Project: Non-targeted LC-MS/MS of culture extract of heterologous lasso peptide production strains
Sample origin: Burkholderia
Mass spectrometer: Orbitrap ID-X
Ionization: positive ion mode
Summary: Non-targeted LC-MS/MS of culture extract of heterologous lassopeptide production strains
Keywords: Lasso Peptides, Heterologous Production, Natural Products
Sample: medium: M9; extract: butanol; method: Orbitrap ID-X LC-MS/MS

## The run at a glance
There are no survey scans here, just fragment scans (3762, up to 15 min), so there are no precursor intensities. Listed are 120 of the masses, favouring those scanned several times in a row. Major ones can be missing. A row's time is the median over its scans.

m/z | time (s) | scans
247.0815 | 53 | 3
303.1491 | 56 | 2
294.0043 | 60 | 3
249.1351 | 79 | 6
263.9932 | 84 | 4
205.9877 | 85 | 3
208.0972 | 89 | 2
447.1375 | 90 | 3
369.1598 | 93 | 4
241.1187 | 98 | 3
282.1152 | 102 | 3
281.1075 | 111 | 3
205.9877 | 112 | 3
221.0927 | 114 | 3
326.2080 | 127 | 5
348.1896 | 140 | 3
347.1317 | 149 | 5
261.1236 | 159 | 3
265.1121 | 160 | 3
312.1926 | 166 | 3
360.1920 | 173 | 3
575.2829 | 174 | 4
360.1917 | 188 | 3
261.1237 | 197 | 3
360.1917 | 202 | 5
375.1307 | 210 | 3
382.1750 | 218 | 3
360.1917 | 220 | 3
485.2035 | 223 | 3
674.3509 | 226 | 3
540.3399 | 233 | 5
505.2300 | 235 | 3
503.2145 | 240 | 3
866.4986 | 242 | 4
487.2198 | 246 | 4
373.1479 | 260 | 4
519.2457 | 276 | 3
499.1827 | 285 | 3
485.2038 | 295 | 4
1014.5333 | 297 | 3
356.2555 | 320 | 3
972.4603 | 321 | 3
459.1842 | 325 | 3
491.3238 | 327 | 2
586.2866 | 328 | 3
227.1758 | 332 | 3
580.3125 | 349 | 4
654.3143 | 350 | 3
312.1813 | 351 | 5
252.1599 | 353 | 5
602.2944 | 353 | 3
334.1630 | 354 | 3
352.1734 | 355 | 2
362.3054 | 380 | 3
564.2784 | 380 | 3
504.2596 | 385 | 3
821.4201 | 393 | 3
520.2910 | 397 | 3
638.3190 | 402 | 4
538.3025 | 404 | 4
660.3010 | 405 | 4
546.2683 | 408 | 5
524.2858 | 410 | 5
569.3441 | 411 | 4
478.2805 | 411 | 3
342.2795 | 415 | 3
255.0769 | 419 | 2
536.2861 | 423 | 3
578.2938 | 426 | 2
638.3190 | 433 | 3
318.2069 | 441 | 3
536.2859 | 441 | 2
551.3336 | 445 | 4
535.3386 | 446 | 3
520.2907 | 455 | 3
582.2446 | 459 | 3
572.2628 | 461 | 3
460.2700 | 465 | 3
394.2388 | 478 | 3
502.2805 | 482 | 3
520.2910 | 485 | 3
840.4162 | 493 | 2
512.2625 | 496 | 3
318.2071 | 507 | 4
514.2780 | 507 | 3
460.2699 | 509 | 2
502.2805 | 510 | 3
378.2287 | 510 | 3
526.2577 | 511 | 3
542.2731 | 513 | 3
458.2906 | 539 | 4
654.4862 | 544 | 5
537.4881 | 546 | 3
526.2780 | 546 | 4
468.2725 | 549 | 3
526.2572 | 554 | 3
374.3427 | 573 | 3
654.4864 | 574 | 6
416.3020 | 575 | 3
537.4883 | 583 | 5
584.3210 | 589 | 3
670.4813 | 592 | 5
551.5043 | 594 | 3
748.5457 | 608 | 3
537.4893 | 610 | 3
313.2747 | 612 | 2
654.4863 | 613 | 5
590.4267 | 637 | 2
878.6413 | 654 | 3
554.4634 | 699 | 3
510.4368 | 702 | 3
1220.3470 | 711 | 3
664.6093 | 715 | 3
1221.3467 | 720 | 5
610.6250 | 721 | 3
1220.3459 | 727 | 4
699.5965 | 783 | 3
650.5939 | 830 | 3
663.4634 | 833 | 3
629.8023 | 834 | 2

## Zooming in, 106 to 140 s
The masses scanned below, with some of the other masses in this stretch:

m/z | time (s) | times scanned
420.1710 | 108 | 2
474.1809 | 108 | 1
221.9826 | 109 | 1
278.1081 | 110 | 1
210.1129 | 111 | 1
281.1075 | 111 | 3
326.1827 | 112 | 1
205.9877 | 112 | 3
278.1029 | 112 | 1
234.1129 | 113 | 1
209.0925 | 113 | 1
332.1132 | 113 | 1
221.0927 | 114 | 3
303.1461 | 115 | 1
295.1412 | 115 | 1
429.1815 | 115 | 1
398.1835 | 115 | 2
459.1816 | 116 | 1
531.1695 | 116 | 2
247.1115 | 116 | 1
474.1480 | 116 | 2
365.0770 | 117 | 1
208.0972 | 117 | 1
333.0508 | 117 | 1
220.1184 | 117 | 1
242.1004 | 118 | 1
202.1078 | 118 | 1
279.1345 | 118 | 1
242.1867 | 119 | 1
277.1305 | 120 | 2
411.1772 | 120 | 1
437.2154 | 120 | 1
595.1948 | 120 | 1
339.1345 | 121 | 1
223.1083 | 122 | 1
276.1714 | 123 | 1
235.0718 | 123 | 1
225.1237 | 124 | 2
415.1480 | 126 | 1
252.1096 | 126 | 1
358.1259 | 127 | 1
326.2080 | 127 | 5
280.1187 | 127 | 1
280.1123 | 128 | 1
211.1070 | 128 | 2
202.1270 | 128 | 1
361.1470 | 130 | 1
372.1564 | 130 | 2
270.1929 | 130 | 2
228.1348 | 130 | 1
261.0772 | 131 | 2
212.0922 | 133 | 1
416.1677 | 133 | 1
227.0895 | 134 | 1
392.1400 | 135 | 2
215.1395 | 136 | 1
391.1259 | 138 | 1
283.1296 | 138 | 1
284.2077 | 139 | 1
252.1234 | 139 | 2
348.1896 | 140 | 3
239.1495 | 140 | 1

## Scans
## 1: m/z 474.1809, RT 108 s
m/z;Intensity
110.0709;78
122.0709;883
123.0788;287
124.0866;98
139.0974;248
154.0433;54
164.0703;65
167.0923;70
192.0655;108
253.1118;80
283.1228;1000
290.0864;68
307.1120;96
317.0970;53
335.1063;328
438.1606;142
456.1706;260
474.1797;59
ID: Losses from the precursor: H2O to 456.1706. Candidate ion formulas, none certain: C20H22F2N9O3+, score 0.82; C22H28N5O5S+, score 0.18. If right, neutral C20H21F2N9O3, [M+H]+. Assuming C20H22F2N9O3+: assigned ions: 456.1706 C20H20F2N9O2+, 438.1606 C20H18F2N9O+, 307.1120 C13H13F2N6O+, 283.1228 C10H13F2N8+, 192.0655 C10H10NO3+, 167.0923 C7H11N4O+, 164.0703 C9H10NO2+, 139.0974 C6H11N4+, 124.0866 C6H10N3+, 122.0709 C6H8N3+, 110.0709 C5H8N3+.

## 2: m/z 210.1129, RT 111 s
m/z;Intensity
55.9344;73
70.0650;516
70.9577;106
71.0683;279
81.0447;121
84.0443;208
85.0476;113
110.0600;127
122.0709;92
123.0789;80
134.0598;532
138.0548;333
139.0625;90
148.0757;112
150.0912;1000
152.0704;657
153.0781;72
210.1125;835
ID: Likely formula C11H15NO3 ([M+H]+, ion C11H16NO3+). (p = 0.77).
Assigned peaks:
70.0650 C4H8N+
84.0443 C4H6NO+
110.0600 C6H8NO+
134.0598 C8H8NO+ loss of C3H8O2
138.0548 C7H8NO2+ loss of C4H8O
148.0757 C9H10NO+ loss of C2H6O2
150.0912 C9H12NO+ loss of C2H4O2
152.0704 C8H10NO2+ loss of C3H6O
210.1125 precursor

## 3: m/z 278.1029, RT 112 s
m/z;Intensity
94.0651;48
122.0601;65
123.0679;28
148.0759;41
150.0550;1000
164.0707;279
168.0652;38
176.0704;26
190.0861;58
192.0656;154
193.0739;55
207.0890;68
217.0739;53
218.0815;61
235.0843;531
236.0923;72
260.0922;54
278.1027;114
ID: Likely formula C14H15NO5 ([M+H]+, ion C14H16NO5+). (p = 0.75).
Assigned peaks:
94.0651 C6H8N+
122.0601 C7H8NO+
148.0759 C9H10NO+
150.0550 C8H8NO2+
164.0707 C9H10NO2+
190.0861 C11H12NO2+ loss of C3H4O3
192.0656 C10H10NO3+ loss of C4H6O2
218.0815 C12H12NO3+ loss of C2H4O2
235.0843 C12H13NO4+•
236.0923 C12H14NO4+ loss of C2H2O
260.0922 C14H14NO4+ loss of H2O
278.1027 precursor

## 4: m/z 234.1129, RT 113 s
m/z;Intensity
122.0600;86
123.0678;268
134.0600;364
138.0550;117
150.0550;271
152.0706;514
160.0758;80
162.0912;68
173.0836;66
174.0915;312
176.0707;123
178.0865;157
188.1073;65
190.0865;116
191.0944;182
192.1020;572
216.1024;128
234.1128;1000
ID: Ion formula C13H16NO3+; adduct and structure open. (p = 1.00).
Assigned peaks:
122.0600 C7H8NO+
123.0678 C7H9NO+•
134.0600 C8H8NO+
138.0550 C7H8NO2+ loss of C6H8O
150.0550 C8H8NO2+ loss of C5H8O
152.0706 C8H10NO2+ loss of C5H6O
160.0758 C10H10NO+ loss of C3H6O2
162.0912 C10H12NO+ loss of C3H4O2
173.0836 C11H11NO+•
174.0915 C11H12NO+ loss of C2H4O2
176.0707 C10H10NO2+ loss of C3H6O
178.0865 C10H12NO2+ loss of C3H4O
188.1073 C12H14NO+ loss of CH2O2
190.0865 C11H12NO2+ loss of C2H4O
191.0944 C11H13NO2+•
192.1020 C11H14NO2+ loss of C2H2O
216.1024 C13H14NO2+ loss of H2O
234.1128 precursor

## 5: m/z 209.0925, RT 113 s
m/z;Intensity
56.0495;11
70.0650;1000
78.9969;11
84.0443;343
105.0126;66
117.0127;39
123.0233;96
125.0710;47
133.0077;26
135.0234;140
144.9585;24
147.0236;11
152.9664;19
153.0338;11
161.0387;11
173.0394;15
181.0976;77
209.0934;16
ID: Ion formula C10H13N2O3+; adduct and structure open. (p = 1.00). Likely class: Carboxylic acids and derivatives.
Ranked candidates:
1,7-diazatricyclo[7.3.0.03,7]dodecane-2,6,8-trione, O=C1C2CCC(=O)N2C(=O)C2CCCN12 as [M+H]+, p=21%
Cyclo(Pro-Glu), O=C(O)CCC1NC(=O)C2CCCN2C1=O as [M+H-H2O]+, p=10%
PyroGlu-Pro, O=C1CCC(C(=O)N2CCCC2C(=O)O)N1 as [M+H-H2O]+, p=6%
none of these, p=63%
Assigned peaks:
70.0650 C4H8N+
84.0443 C4H6NO+
125.0710 C6H9N2O+ loss of C4H4O2
181.0976 C9H13N2O2+ loss of CO
209.0934 precursor

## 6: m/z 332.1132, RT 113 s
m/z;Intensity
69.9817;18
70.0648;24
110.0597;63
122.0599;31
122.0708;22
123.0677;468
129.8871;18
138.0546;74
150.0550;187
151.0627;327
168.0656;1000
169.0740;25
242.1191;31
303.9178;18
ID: Likely formula C17H17NO6 ([M+H]+, ion C17H18NO6+). (p = 0.72).
Ranked candidates for C17H17NO6 [M+H]+:
COc1ccc(N2CC34C=CC(O3)C(C(=O)O)C4C2=O)c(OC)c1, p=8%
CCOc1ncccc1C(=O)OCc1ccc(C(=O)OC)cc1O (in silico), p=4%
none of these, p=88%
Assigned peaks:
110.0597 C6H8NO+
123.0677 C7H9NO+•
138.0546 C7H8NO2+
150.0550 C8H8NO2+
151.0627 C8H9NO2+•
168.0656 C8H10NO3+

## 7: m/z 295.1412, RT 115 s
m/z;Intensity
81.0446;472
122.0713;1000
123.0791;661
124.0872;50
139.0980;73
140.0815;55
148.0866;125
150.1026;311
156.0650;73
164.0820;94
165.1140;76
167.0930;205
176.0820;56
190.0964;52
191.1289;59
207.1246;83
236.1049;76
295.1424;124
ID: Fragments with one fitting formula: 167.0930 C7H11N4O+, 150.1026 C8H12N3+, 148.0866 C8H10N3+, 140.0815 C6H10N3O+, 139.0980 C6H11N4+, 122.0713 C6H8N3+, 81.0446 C4H5N2+. Candidate ion formulas, none certain: C13H19N4O4+, score 0.19.

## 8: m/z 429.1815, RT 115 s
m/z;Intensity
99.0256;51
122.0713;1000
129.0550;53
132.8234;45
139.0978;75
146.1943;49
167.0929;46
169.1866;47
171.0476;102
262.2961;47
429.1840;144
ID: Fragments with one fitting formula: 139.0978 C6H11N4+, 129.0550 C6H9O3+, 122.0713 C6H8N3+.

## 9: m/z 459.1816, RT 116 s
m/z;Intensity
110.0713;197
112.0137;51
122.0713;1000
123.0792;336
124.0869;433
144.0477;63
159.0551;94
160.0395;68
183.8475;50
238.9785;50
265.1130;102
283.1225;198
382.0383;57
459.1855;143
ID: Fragments with one fitting formula: 124.0869 C6H10N3+, 122.0713 C6H8N3+, 110.0713 C5H8N3+. Often a marker: 110.0713 (histidine immonium); isomers are possible. Candidate ion formulas, none certain: C21H27N6O4S+, score 0.37.

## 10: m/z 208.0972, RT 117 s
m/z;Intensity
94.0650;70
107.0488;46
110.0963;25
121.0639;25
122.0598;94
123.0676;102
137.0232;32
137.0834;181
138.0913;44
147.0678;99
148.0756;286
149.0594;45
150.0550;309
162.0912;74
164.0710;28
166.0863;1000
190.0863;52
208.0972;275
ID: Ion formula C11H14NO3+; adduct and structure open. (p = 1.00).
Assigned peaks:
94.0650 C6H8N+
107.0488 C7H7O+
122.0598 C7H8NO+ loss of C4H6O2
123.0676 C7H9NO+•
137.0834 C8H11NO+•
138.0913 C8H12NO+ loss of C3H2O2
148.0756 C9H10NO+ loss of C2H4O2
149.0594 C9H9O2+ loss of C2H5NO
150.0550 C8H8NO2+ loss of C3H6O
162.0912 C10H12NO+ loss of CH2O2
166.0863 C9H12NO2+ loss of C2H2O
190.0863 C11H12NO2+ loss of H2O
208.0972 precursor

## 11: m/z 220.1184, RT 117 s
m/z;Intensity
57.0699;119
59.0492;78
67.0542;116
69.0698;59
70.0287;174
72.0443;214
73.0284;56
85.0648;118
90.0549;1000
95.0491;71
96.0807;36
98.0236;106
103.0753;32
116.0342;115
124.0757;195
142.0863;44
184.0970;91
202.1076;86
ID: Level 2: pantothenic acid | C9H17NO5 | [M+H]+ | CC(C)(CO)C(O)C(=O)NCCC(=O)O. (Organic oxygen compounds / Organooxygen compounds).
Assigned peaks:
57.0699 C4H9+
59.0492 C3H7O+
67.0542 C5H7+
69.0698 C5H9+
70.0287 C3H4NO+
72.0443 C3H6NO+
73.0284 C3H5O2+
85.0648 C5H9O+
90.0549 C3H8NO2+
95.0491 C6H7O+
96.0807 C6H10N+
98.0236 C4H4NO2+
103.0753 C5H11O2+ (*C(O)C(C)(C)CO)
116.0342 C4H6NO3+ (*C(=O)NCCC(=O)O)
124.0757 C7H10NO+
142.0863 C7H12NO2+ loss of C2H6O3
184.0970 C9H14NO3+ loss of 2 H2O
202.1076 C9H16NO4+ loss of H2O

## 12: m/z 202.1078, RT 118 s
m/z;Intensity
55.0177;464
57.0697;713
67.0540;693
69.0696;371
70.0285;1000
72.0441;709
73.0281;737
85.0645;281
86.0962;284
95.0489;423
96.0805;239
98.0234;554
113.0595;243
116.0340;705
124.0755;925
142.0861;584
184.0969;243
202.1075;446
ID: Appears at about the same time as scan 11, and together they fit one molecule, C9H17NO5, as [M+H]+ there and [M+H-H2O]+ here. So this ion is probably C9H16NO4+.
Assigned peaks:
55.0177 C3H3O+
57.0697 C4H9+
67.0540 C5H7+
69.0696 C5H9+
70.0285 C3H4NO+
72.0441 C3H6NO+
73.0281 C3H5O2+
85.0645 C5H9O+
86.0962 C5H12N+
95.0489 C6H7O+
96.0805 C6H10N+
98.0234 C4H4NO2+
113.0595 C6H9O2+ loss of C3H7NO2
116.0340 C4H6NO3+ loss of C5H10O
124.0755 C7H10NO+ loss of C2H6O3
142.0861 C7H12NO2+ loss of C2H4O2
184.0969 C9H14NO3+ loss of H2O
202.1075 precursor

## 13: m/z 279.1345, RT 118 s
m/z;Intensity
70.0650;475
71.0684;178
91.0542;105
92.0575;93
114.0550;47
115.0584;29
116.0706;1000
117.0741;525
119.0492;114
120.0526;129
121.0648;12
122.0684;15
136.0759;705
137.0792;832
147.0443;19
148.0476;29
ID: Ion formula C14H19N2O4+; adduct and structure open. (p = 1.00). Likely class: Carboxylic acids and derivatives.
Assigned peaks:
70.0650 C4H8N+
91.0542 C7H7+
114.0550 C5H8NO2+
116.0706 C5H10NO2+
119.0492 C8H7O+
136.0759 C8H10NO+

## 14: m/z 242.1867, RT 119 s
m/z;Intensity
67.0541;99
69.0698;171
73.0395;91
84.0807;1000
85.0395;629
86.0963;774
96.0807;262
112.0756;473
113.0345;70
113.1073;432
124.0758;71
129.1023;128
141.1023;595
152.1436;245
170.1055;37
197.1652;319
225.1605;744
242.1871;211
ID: Likely formula C12H23N3O2 ([M+H]+, ion C12H24N3O2+). (p = 0.73).
Ranked candidates for C12H23N3O2 [M+H]+:
3-(4-aminobutyl)-6-(2-methylpropyl)piperazine-2,5-dione, CC(C)CC1NC(=O)C(CCCCN)NC1=O, p=34%
3-(4-aminobutyl)-6-[(2S)-butan-2-yl]piperazine-2,5-dione, CCC(C)C1NC(=O)C(CCCCN)NC1=O (in silico), p=12%
none of these, p=54%
Assigned peaks:
67.0541 C5H7+
69.0698 C5H9+
73.0395 C2H5N2O+
84.0807 C5H10N+
85.0395 C3H5N2O+
86.0963 C5H12N+
96.0807 C6H10N+
112.0756 C6H10NO+
113.0345 C4H5N2O2+
113.1073 C6H13N2+
124.0758 C7H10NO+
129.1023 C6H13N2O+
141.1023 C7H13N2O+
152.1436 C10H18N+ loss of C2H6N2O2
197.1652 C11H21N2O+ loss of CH3NO
225.1605 C12H21N2O2+ loss of NH3
242.1871 precursor

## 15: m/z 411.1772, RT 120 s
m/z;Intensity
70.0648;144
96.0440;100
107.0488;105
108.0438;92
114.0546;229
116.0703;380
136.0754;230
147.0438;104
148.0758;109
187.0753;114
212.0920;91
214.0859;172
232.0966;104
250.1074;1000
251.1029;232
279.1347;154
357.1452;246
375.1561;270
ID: Best ion formula, uncertain: C19H27N2O8+. (p = 0.58).
Ranked candidates for C19H26N2O8 [M+H]+:
O=C(O)C1CCCN1C(=O)C(Cc1ccc(O)cc1)NCC1(O)OCC(O)C1O (in silico), p=15%
none of these, p=85%
Assigned peaks:
70.0648 C4H8N+
96.0440 C5H6NO+
107.0488 C7H7O+
108.0438 C6H6NO+
114.0546 C5H8NO2+
116.0703 C5H10NO2+
136.0754 C8H10NO+
147.0438 C9H7O2+
148.0758 C9H10NO+
187.0753 C12H11O2+
212.0920 C10H14NO4+
214.0859 C13H12NO2+
232.0966 C13H14NO3+
250.1074 C13H16NO4+
251.1029 C12H15N2O4+
279.1347 C14H19N2O4+
357.1452 C19H21N2O5+ loss of 3 H2O
375.1561 C19H23N2O6+ loss of 2 H2O

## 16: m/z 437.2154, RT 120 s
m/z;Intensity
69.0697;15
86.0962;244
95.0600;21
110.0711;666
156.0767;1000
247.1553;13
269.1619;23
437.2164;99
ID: Ion formula C19H29N6O6+; adduct and structure open. (p = 0.96). Likely class: Polypeptides.
Assigned peaks:
86.0962 C5H12N+
110.0711 C5H8N3+
156.0767 C6H10N3O2+
437.2164 precursor

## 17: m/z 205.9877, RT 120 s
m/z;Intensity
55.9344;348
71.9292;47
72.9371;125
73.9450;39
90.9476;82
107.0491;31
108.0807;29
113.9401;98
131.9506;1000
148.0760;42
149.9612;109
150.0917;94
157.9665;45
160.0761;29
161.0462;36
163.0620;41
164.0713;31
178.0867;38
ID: Reads as inorganic or metal-containing ion. (p = 0.80)

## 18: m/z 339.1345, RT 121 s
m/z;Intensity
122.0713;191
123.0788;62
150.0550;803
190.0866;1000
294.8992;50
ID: Likely formula C19H18N2O4 ([M+H]+, ion C19H19N2O4+). (p = 0.85).
Assigned peaks:
150.0550 C8H8NO2+
190.0866 C11H12NO2+

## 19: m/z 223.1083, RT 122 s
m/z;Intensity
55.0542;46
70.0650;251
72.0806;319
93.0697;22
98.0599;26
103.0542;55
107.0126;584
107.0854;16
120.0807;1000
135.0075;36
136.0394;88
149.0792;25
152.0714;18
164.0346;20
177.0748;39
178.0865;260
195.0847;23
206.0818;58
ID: Best ion formula, uncertain: C11H15N2O3+. (p = 0.67).
Assigned peaks:
55.0542 C4H7+
70.0650 C4H8N+
72.0806 C4H10N+
103.0542 C8H7+
120.0807 C8H10N+
136.0394 C7H6NO2+ loss of C4H9NO
178.0865 C10H12NO2+ loss of CH3NO
206.0818 C11H12NO3+ loss of NH3

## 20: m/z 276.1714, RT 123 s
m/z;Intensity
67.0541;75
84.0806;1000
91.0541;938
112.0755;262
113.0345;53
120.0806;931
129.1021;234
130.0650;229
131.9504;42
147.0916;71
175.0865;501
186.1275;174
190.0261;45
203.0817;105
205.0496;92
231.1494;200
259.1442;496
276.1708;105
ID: Likely formula C15H21N3O2 ([M+H]+, ion C15H22N3O2+). (p = 0.97). Likely class: Carboxylic acids and derivatives.
Ranked candidates for C15H21N3O2 [M+H]+:
3-(4-aminobutyl)-6-benzylpiperazine-2,5-dione, NCCCCC1NC(=O)C(Cc2ccccc2)NC1=O, p=17%
CC(C)(N)CC1NC(=O)C(Cc2ccccc2)NC1=O (in silico), p=5%
none of these, p=78%
Assigned peaks:
67.0541 C5H7+
84.0806 C5H10N+
91.0541 C7H7+
112.0755 C6H10NO+
113.0345 C4H5N2O2+
120.0806 C8H10N+
129.1021 C6H13N2O+
130.0650 C9H8N+
147.0916 C9H11N2+
175.0865 C10H11N2O+
186.1275 C13H16N+ loss of C2H6N2O2
203.0817 C11H11N2O2+ loss of C4H11N
231.1494 C14H19N2O+ loss of CH3NO
259.1442 C15H19N2O2+ loss of NH3
276.1708 precursor

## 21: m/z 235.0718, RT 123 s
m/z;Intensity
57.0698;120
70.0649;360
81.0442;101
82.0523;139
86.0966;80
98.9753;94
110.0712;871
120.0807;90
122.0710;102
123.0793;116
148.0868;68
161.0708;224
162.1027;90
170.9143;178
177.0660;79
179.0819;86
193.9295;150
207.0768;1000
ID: Best ion formula, uncertain: C11H11N2O4+.

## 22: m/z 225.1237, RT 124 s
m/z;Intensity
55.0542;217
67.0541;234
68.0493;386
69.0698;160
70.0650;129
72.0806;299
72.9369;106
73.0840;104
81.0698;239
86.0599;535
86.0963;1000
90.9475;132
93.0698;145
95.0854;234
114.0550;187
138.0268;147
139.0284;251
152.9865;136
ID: Likely formula C11H16N2O3 ([M+H]+, ion C11H17N2O3+). (p = 0.75).
Ranked candidates for C11H16N2O3 [M+H]+:
Vinbarbital, CCC=C(C)C1(CC)C(=O)NC(=O)NC1=O, p=46%
CCC=C(C)C1(C)C(=O)NC(=O)N(C)C1=O, p=5%
none of these, p=49%
Assigned peaks:
55.0542 C4H7+
67.0541 C5H7+
68.0493 C4H6N+
69.0698 C5H9+
70.0650 C4H8N+
72.0806 C4H10N+
81.0698 C6H9+
86.0599 C4H8NO+
86.0963 C5H12N+
93.0698 C7H9+
95.0854 C7H11+
114.0550 C5H8NO2+

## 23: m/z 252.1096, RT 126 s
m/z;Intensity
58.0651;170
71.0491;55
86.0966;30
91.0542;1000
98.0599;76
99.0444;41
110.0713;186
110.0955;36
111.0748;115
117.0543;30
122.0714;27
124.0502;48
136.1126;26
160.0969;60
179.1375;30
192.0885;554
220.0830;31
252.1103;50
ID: Likely formula C10H13N5O3 ([M+H]+, ion C10H14N5O3+). (p = 0.91).
Assigned peaks:
58.0651 C3H8N+
71.0491 C4H7O+
91.0542 C7H7+
98.0599 C5H8NO+
99.0444 C5H7O2+
110.0713 C5H8N3+
124.0502 C5H6N3O+
192.0885 C8H10N5O+ loss of C2H4O2
252.1103 precursor

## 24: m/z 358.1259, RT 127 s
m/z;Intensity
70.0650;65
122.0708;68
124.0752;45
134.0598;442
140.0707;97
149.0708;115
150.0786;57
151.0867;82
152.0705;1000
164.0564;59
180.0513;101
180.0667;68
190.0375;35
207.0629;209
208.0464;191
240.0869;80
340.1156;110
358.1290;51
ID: Losses from the precursor: H2O to 340.1156. Fragments with one fitting formula: 164.0564 C6H6N5O+, 152.0705 C8H10NO2+, 151.0867 C8H11N2O+, 140.0707 C7H10NO2+, 122.0708 C6H8N3+, 70.0650 C4H8N+.

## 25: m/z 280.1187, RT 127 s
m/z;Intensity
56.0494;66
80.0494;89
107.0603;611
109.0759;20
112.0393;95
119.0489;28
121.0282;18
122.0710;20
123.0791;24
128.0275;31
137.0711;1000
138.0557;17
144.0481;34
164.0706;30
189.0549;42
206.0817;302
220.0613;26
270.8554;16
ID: Best ion formula, uncertain: C14H18NO5+. A better scan would help confirm this. Much of the strong signal is not assigned to this ion.

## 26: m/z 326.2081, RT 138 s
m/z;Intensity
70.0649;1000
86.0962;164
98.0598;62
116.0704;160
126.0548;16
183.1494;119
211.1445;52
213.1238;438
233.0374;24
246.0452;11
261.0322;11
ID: Tentatively Ile-Pro-Pro, CCC(C)C(N)C(=O)N1CCCC1C(=O)N1CCCC1C(=O)O or a related isomer (C16H27N3O4, [M+H]+). (p = 0.57).
Assigned peaks:
70.0649 C4H8N+
86.0962 C5H12N+
98.0598 C5H8NO+
116.0704 C5H10NO2+
183.1494 C10H19N2O+
211.1445 C11H19N2O2+
213.1238 C10H17N2O3+

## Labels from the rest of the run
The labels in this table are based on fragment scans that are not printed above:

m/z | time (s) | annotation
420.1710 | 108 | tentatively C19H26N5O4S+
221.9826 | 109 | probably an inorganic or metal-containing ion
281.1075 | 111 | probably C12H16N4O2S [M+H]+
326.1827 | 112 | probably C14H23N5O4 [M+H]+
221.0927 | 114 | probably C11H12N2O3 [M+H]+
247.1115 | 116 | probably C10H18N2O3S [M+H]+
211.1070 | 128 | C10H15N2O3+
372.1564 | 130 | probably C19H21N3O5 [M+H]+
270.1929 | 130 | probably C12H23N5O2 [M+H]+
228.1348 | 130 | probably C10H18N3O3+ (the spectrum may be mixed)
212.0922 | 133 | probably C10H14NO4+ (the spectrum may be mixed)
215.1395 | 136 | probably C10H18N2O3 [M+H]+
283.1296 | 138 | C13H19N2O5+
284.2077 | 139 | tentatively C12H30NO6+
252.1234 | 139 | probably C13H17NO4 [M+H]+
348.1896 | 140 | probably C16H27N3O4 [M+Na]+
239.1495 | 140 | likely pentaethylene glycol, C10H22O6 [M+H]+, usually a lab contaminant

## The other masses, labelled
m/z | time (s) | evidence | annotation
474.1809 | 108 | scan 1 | unlabelled
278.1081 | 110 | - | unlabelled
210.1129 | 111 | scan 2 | probably C11H15NO3 [M+H]+
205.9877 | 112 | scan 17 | probably an inorganic or metal-containing ion
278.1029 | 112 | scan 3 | probably C14H15NO5 [M+H]+
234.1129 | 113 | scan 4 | C13H16NO3+
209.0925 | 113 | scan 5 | C10H13N2O3+
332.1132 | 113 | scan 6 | probably C17H17NO6 [M+H]+
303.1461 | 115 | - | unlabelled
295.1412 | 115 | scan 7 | unlabelled
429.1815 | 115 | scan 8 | unlabelled
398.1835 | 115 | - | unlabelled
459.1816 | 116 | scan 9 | unlabelled
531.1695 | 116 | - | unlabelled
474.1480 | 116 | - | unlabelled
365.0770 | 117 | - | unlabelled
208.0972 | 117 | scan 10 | C11H14NO3+
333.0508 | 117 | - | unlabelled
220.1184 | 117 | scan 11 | putatively pantothenic acid, C9H17NO5 [M+H]+
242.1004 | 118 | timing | probably [M+Na]+ of the molecule that gives 220.1184 (putatively pantothenic acid)
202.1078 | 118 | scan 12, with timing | probably [M+H-H2O]+ of the molecule that gives 220.1184 (putatively pantothenic acid)
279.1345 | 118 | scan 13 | C14H19N2O4+
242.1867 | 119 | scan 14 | probably C12H23N3O2 [M+H]+
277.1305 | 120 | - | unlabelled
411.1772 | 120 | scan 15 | tentatively C19H27N2O8+
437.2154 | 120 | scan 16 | C19H29N6O6+
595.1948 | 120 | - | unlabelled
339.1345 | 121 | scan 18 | probably C19H18N2O4 [M+H]+
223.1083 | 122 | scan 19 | tentatively C11H15N2O3+
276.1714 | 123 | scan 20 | probably C15H21N3O2 [M+H]+
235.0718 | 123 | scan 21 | tentatively C11H11N2O4+
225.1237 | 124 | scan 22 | probably C11H16N2O3 [M+H]+
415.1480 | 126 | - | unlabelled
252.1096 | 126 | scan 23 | probably C10H13N5O3 [M+H]+
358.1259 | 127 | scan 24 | unlabelled
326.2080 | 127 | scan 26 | tentatively Ile-Pro-Pro or an isomer, C16H27N3O4 [M+H]+
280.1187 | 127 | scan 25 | tentatively C14H18NO5+ (the spectrum may be mixed)
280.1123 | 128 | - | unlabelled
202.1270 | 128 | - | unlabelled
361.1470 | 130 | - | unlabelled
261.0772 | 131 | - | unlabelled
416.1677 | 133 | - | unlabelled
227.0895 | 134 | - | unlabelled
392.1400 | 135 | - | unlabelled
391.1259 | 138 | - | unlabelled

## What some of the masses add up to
- At 117 s, 3 masses probably come from one molecule, putatively pantothenic acid (C9H17NO5): 220.1184 [M+H]+, 242.1004 [M+Na]+ and 202.1078 [M+H-H2O]+.